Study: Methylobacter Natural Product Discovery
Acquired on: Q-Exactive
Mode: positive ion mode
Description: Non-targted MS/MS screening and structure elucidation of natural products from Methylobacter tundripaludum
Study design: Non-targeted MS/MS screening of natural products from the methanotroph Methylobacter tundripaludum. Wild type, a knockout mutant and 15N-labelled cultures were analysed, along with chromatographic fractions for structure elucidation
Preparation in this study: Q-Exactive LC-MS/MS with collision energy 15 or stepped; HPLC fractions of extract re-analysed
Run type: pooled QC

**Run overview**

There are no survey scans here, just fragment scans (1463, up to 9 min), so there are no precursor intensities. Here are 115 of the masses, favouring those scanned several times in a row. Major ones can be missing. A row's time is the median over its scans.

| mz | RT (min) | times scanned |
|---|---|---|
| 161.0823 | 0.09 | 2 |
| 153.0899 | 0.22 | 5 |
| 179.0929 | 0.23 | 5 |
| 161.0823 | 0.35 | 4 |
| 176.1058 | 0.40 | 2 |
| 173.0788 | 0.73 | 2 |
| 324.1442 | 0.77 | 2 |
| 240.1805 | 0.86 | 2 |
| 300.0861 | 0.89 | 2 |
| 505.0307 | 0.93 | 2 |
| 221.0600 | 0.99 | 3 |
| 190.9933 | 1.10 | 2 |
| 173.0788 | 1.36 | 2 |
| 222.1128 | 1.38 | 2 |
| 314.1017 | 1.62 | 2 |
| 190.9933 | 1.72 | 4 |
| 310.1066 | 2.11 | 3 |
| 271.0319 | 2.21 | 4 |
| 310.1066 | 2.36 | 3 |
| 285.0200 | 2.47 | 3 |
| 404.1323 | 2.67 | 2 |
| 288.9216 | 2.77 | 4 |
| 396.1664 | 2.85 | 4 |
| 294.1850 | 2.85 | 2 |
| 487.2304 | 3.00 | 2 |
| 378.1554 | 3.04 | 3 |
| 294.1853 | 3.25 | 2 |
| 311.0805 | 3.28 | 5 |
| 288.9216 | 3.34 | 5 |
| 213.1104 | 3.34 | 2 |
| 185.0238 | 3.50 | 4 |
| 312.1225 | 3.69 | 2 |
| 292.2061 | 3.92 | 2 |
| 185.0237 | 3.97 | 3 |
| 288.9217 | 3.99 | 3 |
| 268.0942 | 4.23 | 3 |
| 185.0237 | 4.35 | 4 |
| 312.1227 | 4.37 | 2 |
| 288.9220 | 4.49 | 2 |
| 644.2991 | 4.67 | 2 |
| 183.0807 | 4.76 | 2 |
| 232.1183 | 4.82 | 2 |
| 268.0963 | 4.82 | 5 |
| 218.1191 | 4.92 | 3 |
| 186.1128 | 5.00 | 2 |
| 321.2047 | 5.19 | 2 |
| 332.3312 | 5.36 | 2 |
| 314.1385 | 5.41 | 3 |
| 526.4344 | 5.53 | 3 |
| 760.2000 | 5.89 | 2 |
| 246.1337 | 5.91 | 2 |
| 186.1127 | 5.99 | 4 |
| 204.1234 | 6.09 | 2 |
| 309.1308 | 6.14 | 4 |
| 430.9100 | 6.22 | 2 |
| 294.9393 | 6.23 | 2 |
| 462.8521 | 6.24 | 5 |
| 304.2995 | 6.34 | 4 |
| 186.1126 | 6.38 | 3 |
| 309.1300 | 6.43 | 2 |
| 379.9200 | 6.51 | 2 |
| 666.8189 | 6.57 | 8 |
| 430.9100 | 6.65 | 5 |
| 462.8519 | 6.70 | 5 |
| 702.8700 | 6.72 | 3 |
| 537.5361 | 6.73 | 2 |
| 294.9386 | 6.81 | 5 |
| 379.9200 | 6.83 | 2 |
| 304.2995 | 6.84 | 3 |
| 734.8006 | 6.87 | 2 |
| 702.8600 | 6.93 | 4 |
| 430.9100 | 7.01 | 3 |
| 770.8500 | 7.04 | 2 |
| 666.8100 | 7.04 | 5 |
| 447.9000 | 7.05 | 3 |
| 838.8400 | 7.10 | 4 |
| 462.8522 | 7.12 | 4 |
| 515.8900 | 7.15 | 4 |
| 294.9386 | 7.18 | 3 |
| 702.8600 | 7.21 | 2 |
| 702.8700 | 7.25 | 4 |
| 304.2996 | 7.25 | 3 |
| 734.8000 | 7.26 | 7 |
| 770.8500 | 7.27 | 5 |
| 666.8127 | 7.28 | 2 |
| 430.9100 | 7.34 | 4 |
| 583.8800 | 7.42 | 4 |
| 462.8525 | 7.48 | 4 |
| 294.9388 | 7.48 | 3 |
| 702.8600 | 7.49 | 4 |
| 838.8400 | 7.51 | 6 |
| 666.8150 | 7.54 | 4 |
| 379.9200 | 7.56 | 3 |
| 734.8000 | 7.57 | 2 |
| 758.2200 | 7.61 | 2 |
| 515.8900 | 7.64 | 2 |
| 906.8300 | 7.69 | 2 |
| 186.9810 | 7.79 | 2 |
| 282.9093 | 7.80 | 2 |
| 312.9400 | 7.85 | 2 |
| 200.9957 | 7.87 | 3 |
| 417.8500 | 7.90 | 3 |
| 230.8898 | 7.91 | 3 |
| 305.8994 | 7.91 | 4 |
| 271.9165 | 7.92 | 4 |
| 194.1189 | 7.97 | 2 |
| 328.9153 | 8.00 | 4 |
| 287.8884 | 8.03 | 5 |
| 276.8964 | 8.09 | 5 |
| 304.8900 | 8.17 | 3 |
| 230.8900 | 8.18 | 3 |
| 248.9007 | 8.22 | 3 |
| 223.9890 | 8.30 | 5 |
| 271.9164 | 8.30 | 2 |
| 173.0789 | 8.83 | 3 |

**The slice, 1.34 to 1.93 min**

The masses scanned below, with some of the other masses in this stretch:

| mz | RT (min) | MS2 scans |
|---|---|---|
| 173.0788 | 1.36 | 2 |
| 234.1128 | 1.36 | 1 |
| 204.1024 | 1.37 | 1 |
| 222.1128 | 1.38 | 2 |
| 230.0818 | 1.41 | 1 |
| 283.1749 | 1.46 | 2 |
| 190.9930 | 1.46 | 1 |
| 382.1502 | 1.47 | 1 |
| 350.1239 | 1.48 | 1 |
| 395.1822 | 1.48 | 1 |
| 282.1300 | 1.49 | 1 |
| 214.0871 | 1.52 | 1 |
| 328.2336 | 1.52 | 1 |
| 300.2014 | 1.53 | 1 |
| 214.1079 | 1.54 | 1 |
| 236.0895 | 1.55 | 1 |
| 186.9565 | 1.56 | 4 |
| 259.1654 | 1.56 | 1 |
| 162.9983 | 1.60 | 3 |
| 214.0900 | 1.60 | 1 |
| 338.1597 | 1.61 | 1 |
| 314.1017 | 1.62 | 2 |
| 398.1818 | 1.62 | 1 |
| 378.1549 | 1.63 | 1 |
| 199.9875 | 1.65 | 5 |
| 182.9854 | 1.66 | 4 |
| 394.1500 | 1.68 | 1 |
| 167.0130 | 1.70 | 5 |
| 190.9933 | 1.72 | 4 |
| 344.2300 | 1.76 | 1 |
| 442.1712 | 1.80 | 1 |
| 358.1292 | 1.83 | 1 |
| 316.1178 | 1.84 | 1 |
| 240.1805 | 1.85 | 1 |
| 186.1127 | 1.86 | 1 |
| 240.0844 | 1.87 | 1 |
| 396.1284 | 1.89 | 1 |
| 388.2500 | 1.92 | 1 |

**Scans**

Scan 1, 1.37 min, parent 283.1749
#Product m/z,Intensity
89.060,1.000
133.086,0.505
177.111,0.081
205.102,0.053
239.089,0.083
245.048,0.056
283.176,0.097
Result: [M+H]+ of C12H26O7; probably Hexaethylene glycol, OCCOCCOCCOCCOCCOCCO or a near isomer. Class: Organooxygen compounds.
Possible structures for C12H26O7 [M+H]+ (probability):
  Hexaethylene glycol, OCCOCCOCCOCCOCCOCCO (0.41)
  something else (0.59)
Peaks:
  283.176 precursor
  177.111 C8H17O4+ loss of C4H10O3
  133.086 C6H13O3+ loss of C6H14O4
  89.060 C4H9O2+ loss of C8H18O5

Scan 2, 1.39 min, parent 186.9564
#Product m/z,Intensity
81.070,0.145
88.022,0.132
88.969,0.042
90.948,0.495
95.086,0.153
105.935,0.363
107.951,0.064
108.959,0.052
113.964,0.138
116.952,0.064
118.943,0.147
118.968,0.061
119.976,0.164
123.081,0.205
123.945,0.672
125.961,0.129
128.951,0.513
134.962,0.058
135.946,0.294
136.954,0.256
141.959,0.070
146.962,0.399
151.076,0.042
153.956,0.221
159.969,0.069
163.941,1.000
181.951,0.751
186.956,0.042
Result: Likely inorganic or metal-containing ion.

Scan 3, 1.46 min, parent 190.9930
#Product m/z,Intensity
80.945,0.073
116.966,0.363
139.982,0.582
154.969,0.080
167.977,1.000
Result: Likely inorganic or metal-containing ion.

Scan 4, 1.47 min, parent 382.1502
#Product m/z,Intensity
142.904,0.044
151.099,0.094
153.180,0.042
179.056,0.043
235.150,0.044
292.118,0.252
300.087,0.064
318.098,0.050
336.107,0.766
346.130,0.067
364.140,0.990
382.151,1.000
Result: Ion C18H24NO8+, likely [M+H]+ of C18H23NO8; structure open.
Peaks:
  382.151 precursor
  364.140 C18H22NO7+ loss of H2O
  346.130 C18H20NO6+ loss of 2 H2O
  336.107 C16H18NO7+ loss of C2H6O
  318.098 C16H16NO6+
  300.087 C16H14NO5+
  292.118 C15H18NO5+ loss of C3H6O3
  179.056 C6H11O6+

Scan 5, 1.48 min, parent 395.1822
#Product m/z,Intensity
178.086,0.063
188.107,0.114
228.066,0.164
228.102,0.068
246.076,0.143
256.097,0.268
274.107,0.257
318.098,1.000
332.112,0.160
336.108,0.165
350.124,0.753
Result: Precursor loses C2H7N to 350.124, C3H9N to 336.108.

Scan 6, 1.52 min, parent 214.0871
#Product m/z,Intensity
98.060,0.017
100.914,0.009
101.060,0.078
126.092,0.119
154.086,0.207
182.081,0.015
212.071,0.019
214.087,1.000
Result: Ion formula probably C13H12NO2+.

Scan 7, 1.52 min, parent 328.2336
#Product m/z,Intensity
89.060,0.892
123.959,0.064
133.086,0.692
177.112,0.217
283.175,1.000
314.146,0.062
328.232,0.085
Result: [M+NH4]+ of C14H30O7; best candidate, uncertain: CCOCCOCCOCCOCCOCCOCCO. Class: Organooxygen compounds.
Possible structures for C14H30O7 [M+NH4]+ (probability):
  CCOCCOCCOCCOCCOCCOCCO (0.63)
  something else (0.37)
Peaks:
  328.232 precursor
  283.175 C12H27O7+ loss of C2H7N
  177.112 C8H17O4+
  133.086 C6H13O3+
  89.060 C4H9O2+

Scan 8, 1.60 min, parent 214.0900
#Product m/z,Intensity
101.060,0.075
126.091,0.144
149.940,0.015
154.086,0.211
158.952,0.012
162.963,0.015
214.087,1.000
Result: Tentative formulas, best first: C10H16NO2S+, score 0.81. If right, neutral C10H15NO2S, [M+H]+. If C10H16NO2S+: assigned product ions: 154.086 C8H12NO2+, 126.091 C7H12NO+, 101.060 C5H9O2+.

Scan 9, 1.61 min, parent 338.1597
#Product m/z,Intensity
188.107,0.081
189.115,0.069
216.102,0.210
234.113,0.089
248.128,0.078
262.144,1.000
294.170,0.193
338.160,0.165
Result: Ion formula probably C17H24NO6+.
Peaks:
  338.160 precursor
  294.170 C16H24NO4+ loss of CO2
  262.144 C15H20NO3+ loss of C2H4O3
  248.128 C14H18NO3+ loss of C3H6O3
  234.113 C13H16NO3+ loss of C4H8O3
  216.102 C13H14NO2+ loss of C4H10O4
  188.107 C12H14NO+ loss of C5H10O5

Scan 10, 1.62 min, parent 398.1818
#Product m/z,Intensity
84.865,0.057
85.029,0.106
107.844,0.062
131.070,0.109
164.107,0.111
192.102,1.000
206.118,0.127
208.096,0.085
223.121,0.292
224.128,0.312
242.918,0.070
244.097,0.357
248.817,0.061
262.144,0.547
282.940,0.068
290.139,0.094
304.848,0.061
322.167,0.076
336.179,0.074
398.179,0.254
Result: Tentative formulas, best first: C19H28NO8+, score 0.36.

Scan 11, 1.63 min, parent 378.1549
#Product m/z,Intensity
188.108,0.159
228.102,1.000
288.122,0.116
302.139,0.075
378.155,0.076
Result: Tentative formulas, best first: C19H24NO7+, score 0.75. If C19H24NO7+: assigned ions: 302.139 C17H20NO4+, 288.122 C16H18NO4+, 228.102 C14H14NO2+, 188.108 C12H14NO+.

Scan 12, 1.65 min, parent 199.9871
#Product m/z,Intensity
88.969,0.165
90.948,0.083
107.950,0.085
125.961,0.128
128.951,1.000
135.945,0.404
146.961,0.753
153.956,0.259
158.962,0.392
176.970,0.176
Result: Likely inorganic or metal-containing ion.

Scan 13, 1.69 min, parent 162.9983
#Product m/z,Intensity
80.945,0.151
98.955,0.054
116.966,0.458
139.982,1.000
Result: Likely inorganic or metal-containing ion.

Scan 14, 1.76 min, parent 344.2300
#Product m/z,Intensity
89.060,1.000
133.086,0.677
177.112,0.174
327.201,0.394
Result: [M+NH4]+ of C14H30O8: heptaethylene glycol, OCCOCCOCCOCCOCCOCCOCCO. Class: Organooxygen compounds.
Possible structures for C14H30O8 [M+NH4]+ (probability):
  heptaethylene glycol, OCCOCCOCCOCCOCCOCCOCCO (0.95)
  something else (0.05)
Peaks:
  327.201 C14H31O8+ loss of NH3
  177.112 C8H17O4+ (*CCOCCOCCOCCO)
  133.086 C6H13O3+ (*CCOCCOCCO)
  89.060 C4H9O2+ (*CCOCCO)

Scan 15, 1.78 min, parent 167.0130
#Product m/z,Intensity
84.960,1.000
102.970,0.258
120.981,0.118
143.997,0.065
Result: Likely inorganic or metal-containing ion.

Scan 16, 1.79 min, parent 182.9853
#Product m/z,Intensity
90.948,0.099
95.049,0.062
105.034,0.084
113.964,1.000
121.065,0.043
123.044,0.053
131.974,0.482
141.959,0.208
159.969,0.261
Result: Likely inorganic or metal-containing ion.

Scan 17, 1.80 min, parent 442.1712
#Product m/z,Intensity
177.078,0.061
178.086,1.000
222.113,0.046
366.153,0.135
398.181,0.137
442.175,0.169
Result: Ion formula probably C20H28NO10+.
Peaks:
  442.175 precursor
  398.181 C19H28NO8+ loss of CO2
  222.113 C12H16NO3+
  178.086 C10H12NO2+

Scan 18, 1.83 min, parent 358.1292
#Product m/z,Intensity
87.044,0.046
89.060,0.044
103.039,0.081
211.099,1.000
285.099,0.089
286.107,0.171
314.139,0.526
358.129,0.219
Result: Precursor loses CO2 to 314.139. Tentative formulas, best first: C19H20NO6+, score 0.79. If right, neutral C19H19NO6, [M+H]+. If C19H20NO6+: assigned ions: 314.139 C18H20NO4+, 286.107 C16H16NO4+, 103.039 C4H7O3+, 89.060 C4H9O2+, 87.044 C4H7O2+.

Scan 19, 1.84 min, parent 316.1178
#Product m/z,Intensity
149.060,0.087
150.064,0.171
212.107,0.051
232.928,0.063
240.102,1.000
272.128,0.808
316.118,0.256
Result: Ion formula probably C17H18NO5+.
Peaks:
  316.118 precursor
  272.128 C16H18NO3+ loss of CO2
  240.102 C15H14NO2+ loss of C2H4O3
  212.107 C14H14NO+ loss of C3H4O4
  149.060 C9H9O2+ loss of C8H9NO3

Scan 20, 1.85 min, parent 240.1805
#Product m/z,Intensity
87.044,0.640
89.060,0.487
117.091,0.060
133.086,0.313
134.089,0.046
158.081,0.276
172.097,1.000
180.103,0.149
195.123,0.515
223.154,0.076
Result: Ion formula probably C10H26NO5+. The call may need more than this one scan.

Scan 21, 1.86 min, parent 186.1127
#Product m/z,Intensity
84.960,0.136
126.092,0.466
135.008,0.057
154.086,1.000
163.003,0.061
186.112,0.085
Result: Ion C9H16NO3+, likely [M+H]+ of C9H15NO3; structure open.
Peaks:
  186.112 precursor
  154.086 C8H12NO2+ loss of CH4O
  126.092 C7H12NO+ loss of C2H4O2

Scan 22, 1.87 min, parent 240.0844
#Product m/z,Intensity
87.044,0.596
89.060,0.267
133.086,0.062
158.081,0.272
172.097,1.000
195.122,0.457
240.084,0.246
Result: No annotation.

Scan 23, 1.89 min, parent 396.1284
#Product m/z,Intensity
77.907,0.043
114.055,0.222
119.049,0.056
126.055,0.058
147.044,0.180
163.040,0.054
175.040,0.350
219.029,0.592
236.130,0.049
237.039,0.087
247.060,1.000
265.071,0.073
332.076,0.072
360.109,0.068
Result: Tentative formulas, best first: C18H22NO9+, score 0.67. If C18H22NO9+: fragment formulas: 360.109 C18H18NO7+, 332.076 C16H14NO7+, 265.071 C13H13O6+, 247.060 C13H11O5+, 237.039 C11H9O6+, 236.130 C13H18NO3+, 219.029 C11H7O5+, 175.040 C10H7O3+, 163.040 C9H7O3+, 147.044 C9H7O2+, 119.049 C8H7O+.

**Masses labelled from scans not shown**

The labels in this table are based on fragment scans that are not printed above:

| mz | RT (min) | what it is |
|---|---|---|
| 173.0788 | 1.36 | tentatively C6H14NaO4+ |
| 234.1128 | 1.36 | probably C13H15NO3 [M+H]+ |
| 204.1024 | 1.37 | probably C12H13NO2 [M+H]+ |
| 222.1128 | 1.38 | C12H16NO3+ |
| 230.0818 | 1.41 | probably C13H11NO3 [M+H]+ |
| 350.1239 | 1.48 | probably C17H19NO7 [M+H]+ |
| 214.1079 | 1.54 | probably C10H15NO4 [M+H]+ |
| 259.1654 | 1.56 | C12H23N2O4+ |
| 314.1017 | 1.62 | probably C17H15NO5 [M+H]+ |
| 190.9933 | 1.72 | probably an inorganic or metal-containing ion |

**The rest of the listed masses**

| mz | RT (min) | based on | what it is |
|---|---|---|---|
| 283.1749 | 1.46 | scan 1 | likely Hexaethylene glycol or an isomer, C12H26O7 [M+H]+, usually a lab contaminant |
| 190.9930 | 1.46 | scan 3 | probably an inorganic or metal-containing ion |
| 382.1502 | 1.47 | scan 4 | probably C18H23NO8 [M+H]+ |
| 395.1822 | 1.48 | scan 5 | unknown |
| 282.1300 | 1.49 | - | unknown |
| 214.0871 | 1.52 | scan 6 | tentatively C13H12NO2+ |
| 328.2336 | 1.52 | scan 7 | tentatively CCOCCOCCOCCOCCOCCOCCO, C14H30O7 [M+NH4]+, usually a lab contaminant |
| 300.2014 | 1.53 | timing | probably [M+NH4]+ of the molecule that gives 283.1749 (likely Hexaethylene glycol or an isomer), usually a lab contaminant |
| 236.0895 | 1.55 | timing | probably [M+Na]+ of the molecule that gives 214.1079 (C10H15NO4) |
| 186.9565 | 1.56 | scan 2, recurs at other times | probably an inorganic or metal-containing ion (perhaps background, or a peak's tail) |
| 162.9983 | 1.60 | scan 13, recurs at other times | probably an inorganic or metal-containing ion (perhaps background, or a peak's tail) |
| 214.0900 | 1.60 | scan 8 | unknown |
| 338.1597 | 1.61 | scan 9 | tentatively C17H24NO6+ |
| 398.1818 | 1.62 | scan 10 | unknown |
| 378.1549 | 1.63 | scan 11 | unknown |
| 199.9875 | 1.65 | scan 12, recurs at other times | probably an inorganic or metal-containing ion (perhaps background, or a peak's tail) |
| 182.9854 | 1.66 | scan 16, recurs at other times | probably an inorganic or metal-containing ion (perhaps background, or a peak's tail) |
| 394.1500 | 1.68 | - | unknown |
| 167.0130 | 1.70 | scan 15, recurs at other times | probably an inorganic or metal-containing ion (perhaps background, or a peak's tail) |
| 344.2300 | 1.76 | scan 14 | heptaethylene glycol, C14H30O8 [M+NH4]+, usually a lab contaminant |
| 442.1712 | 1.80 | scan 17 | tentatively C20H28NO10+ |
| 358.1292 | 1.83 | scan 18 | unknown |
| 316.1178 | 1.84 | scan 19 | tentatively C17H18NO5+ |
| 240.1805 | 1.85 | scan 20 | tentatively C10H26NO5+ |
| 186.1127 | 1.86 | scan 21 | probably C9H15NO3 [M+H]+ |
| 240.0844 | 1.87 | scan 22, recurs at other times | unknown (perhaps background, or a peak's tail) |
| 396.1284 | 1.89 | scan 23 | unknown |
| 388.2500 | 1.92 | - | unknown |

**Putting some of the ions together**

- At 1.46 min, 2 masses probably come from one molecule, likely Hexaethylene glycol or an isomer (C12H26O7), usually a lab contaminant: 283.1749 [M+H]+ and 300.2014 [M+NH4]+.
- At 1.54 min, 2 masses probably come from one molecule, C10H15NO4: 214.1079 [M+H]+ and 236.0895 [M+Na]+.